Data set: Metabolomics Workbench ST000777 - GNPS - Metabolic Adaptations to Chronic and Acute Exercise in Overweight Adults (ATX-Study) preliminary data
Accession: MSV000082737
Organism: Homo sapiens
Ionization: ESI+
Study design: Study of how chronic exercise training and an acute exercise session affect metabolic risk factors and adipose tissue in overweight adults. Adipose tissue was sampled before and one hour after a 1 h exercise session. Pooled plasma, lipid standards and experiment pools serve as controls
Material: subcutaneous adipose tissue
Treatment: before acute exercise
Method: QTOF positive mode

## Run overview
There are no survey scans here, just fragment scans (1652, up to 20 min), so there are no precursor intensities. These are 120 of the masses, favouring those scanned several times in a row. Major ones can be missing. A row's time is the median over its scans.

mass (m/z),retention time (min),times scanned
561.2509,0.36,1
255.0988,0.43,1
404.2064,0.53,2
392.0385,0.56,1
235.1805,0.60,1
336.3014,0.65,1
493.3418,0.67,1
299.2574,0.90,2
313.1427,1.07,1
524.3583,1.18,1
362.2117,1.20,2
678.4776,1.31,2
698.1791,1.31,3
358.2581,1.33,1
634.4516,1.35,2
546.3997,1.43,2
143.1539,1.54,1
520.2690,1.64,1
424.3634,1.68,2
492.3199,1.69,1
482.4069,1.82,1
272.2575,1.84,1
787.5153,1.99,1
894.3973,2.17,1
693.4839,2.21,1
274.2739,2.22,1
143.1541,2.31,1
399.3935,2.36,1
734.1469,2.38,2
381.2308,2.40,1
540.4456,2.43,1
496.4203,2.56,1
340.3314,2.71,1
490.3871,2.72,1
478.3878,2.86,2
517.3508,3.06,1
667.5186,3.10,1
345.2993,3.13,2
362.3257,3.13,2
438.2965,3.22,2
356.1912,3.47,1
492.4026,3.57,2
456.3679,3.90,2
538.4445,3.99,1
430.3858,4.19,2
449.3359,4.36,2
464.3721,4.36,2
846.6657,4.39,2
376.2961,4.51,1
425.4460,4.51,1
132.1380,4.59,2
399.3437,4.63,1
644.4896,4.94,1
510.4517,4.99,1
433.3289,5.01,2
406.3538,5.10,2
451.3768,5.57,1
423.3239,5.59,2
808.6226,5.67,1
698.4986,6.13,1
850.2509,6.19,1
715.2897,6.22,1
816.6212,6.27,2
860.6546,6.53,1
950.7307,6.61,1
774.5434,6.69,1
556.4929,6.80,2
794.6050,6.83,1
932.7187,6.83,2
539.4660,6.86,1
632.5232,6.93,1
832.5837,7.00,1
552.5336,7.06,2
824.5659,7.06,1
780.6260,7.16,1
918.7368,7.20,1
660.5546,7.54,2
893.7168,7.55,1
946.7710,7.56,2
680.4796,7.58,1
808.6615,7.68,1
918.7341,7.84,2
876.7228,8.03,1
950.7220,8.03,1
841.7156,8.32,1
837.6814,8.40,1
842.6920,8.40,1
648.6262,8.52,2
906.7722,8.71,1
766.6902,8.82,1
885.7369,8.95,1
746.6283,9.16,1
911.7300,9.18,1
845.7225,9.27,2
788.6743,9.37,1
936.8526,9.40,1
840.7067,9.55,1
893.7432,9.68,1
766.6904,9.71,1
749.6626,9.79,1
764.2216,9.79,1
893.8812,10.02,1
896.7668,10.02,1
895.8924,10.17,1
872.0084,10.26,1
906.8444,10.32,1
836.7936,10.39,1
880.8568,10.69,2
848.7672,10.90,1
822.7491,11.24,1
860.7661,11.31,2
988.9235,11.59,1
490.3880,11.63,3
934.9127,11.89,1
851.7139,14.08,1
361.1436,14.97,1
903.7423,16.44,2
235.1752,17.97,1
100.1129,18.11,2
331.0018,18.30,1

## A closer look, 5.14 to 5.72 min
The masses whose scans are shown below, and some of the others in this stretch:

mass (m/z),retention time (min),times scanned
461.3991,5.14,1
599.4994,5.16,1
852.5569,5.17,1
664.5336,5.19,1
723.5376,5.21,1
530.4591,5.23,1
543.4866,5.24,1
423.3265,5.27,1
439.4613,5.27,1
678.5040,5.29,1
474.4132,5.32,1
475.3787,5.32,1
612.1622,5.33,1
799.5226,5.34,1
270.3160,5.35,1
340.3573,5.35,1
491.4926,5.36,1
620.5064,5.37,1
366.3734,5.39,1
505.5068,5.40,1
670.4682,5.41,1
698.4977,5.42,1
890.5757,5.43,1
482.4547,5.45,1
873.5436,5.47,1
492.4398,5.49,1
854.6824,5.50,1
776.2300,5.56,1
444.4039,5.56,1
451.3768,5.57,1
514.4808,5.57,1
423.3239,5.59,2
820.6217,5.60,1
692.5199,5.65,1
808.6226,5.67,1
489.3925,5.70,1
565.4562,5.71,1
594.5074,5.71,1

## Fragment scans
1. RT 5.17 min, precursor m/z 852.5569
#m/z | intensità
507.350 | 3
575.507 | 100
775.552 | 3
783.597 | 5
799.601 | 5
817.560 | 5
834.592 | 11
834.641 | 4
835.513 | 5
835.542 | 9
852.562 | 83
Ion formula probably C43H83NO13P+. Class: Glycerophospholipids. A better scan would help confirm this.

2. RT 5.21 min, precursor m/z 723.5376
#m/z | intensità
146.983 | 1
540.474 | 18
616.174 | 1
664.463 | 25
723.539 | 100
A weak lead: SM 34:2;O2, C39H77N2O6P, [M+Na]+.
Peak assignments: 540.474 C34H63NNaO2+ | 664.463 C36H68NNaO6P+ loss of C3H9N | 723.539 C39H77N2NaO6P+ (precursor)

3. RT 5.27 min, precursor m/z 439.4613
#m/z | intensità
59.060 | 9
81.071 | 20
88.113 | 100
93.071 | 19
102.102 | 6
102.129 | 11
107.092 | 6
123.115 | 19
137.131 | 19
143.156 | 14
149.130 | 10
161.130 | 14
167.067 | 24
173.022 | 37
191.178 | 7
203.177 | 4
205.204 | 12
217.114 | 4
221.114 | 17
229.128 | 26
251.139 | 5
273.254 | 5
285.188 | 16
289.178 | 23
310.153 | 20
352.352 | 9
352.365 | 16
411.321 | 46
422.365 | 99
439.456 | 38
Ion formula probably C28H59N2O+. A better scan would help confirm this.

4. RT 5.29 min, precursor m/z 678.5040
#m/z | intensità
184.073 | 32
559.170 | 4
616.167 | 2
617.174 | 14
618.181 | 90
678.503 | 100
Ion formula C36H73NO8P+; adduct and structure open.

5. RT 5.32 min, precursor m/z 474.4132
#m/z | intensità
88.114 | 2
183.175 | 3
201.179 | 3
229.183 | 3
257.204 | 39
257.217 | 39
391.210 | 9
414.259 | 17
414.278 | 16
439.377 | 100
Likely formula C27H52O5 ([M+NH4]+, ion C27H56NO5+).

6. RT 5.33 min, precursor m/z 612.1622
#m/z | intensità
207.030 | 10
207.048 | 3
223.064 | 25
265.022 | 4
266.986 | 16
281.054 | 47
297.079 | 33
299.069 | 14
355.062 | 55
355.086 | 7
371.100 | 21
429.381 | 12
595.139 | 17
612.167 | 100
Precursor loses NH3 to 595.139. Candidate ion formulas, none certain: C23H31N3NaO15+ 0.17.

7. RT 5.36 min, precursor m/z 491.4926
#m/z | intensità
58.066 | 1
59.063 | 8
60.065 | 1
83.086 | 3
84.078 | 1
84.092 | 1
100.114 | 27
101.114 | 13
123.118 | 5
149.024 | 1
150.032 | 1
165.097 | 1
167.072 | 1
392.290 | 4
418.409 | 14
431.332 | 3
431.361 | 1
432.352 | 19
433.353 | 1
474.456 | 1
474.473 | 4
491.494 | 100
Ion formula C32H63N2O+; adduct and structure open. A better scan would help confirm this.

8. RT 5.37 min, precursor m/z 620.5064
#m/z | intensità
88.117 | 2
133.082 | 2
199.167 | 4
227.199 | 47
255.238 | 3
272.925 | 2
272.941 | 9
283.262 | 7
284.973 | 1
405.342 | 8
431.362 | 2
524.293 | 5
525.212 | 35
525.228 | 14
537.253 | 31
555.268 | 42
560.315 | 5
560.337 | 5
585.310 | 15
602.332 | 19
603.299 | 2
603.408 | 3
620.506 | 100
Ion formula C34H70NO8+; adduct and structure open. A better scan would help confirm this.

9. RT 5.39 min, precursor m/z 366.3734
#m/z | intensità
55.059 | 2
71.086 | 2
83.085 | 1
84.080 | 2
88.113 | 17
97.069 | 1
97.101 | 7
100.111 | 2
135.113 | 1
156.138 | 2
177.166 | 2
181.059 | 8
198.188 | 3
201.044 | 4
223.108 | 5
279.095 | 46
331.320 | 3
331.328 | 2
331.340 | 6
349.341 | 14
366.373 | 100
Ion formula probably C24H48NO+.

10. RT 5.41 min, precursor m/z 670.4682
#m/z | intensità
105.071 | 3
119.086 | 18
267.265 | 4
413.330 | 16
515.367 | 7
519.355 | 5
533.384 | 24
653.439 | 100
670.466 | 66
Likely formula C40H60O7 ([M+NH4]+, ion C40H64NO7+).
Peak assignments: 119.086 C9H11+ | 413.330 C27H43NO2+• | 533.384 C32H53O6+ | 653.439 C40H61O7+ loss of NH3 | 670.466 C40H64NO7+ (precursor)

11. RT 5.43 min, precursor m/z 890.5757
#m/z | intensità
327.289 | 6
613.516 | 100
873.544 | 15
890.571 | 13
Likely formula C46H81O13P ([M+NH4]+, ion C46H85NO13P+). Class: Glycerophospholipids.
Peak assignments: 327.289 C20H39O3+ | 613.516 C40H69O4+ | 873.544 C46H82O13P+ loss of NH3 | 890.571 C46H85NO13P+ (precursor)

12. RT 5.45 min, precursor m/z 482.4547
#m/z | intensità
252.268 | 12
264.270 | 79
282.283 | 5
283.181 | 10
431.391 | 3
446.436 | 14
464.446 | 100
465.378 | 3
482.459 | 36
A weak lead: Cer 30:1;O2, C30H59NO3, [M+H]+.
Peak assignments: 252.268 C17H34N+ | 264.270 C18H34N+ | 446.436 C30H56NO+ loss of 2 H2O | 464.446 C30H58NO2+ loss of H2O | 482.459 C30H60NO3+ (precursor)

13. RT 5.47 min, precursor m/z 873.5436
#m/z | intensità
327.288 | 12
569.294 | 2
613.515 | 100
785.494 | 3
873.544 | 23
Elutes with scan 11, and the two masses fit one molecule, C46H81O13P, as [M+NH4]+ there and [M+H]+ here. [M+H]+ of PI 37:4, C46H81O13P.
Peak assignments: 327.288 C20H39O3+ | 613.515 C40H69O4+ | 873.544 C46H82O13P+ (precursor)

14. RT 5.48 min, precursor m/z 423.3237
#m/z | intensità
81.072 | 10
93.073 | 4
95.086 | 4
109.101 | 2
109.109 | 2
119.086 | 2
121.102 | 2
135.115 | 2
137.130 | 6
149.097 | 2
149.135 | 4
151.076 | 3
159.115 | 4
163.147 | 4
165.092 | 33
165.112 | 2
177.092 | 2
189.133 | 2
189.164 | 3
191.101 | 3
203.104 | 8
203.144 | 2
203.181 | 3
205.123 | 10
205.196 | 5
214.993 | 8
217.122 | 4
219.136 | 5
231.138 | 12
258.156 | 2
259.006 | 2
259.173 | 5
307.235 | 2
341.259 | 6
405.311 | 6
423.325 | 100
By mass alone: 165.092 C10H13O2+, 163.147 C12H19+, 121.102 C9H13+, 119.086 C9H11+, 109.101 C8H13+, 95.086 C7H11+.

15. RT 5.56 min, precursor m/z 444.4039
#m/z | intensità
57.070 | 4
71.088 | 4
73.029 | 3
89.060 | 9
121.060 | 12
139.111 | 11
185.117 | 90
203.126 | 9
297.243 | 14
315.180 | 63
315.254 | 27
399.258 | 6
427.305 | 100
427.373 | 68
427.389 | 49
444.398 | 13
Ion formula probably C26H54NO4+. This spectrum alone may not be enough to confirm it.

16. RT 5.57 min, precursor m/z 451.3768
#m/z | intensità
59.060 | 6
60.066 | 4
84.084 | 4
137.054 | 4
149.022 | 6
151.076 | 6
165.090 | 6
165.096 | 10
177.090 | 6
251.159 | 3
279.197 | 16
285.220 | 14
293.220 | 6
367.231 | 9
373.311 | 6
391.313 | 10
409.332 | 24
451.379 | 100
Ion formula probably C28H51O4+. A better scan would help confirm this.

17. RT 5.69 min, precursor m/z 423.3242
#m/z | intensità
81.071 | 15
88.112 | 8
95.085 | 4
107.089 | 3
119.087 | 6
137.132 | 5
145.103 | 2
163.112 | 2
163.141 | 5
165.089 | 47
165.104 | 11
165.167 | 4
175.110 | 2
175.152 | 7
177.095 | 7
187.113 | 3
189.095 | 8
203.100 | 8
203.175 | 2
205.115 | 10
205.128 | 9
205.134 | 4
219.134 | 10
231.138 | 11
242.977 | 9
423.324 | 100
Ion formula probably C29H43O2+.

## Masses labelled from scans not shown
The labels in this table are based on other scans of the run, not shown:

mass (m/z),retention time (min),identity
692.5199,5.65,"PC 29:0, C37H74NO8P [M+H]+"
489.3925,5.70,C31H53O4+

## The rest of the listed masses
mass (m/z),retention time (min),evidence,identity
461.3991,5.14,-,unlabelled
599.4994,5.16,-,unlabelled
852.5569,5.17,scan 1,tentatively C43H83NO13P+
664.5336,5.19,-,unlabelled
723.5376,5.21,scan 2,"tentatively SM 34:2;O2, C39H77N2O6P [M+Na]+"
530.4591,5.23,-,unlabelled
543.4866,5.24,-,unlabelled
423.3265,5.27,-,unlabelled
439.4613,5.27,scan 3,tentatively C28H59N2O+
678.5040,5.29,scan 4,probably C36H73NO8P+
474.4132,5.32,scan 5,probably C27H52O5 [M+NH4]+
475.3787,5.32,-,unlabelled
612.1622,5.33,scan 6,unlabelled
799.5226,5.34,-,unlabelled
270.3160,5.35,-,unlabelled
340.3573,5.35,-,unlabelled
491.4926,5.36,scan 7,probably C32H63N2O+
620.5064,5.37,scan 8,probably C34H70NO8+
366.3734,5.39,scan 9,tentatively C24H48NO+
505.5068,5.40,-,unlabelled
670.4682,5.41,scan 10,probably C40H60O7 [M+NH4]+
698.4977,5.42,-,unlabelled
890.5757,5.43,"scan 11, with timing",probably [M+NH4]+ of the molecule that gives 873.5436 (PI 37:4)
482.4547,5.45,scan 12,"tentatively Cer 30:1;O2, C30H59NO3 [M+H]+"
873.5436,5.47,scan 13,"PI 37:4, C46H81O13P [M+H]+"
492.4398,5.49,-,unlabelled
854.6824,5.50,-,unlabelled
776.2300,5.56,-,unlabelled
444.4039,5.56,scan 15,tentatively C26H54NO4+
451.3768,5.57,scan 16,tentatively C28H51O4+
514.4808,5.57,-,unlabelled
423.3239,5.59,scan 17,tentatively C29H43O2+
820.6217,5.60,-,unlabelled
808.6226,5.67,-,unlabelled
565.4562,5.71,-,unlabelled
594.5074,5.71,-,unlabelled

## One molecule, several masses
- At 5.47 min, 2 masses probably come from one molecule, PI 37:4 (C46H81O13P): 873.5436 [M+H]+ and 890.5757 [M+NH4]+.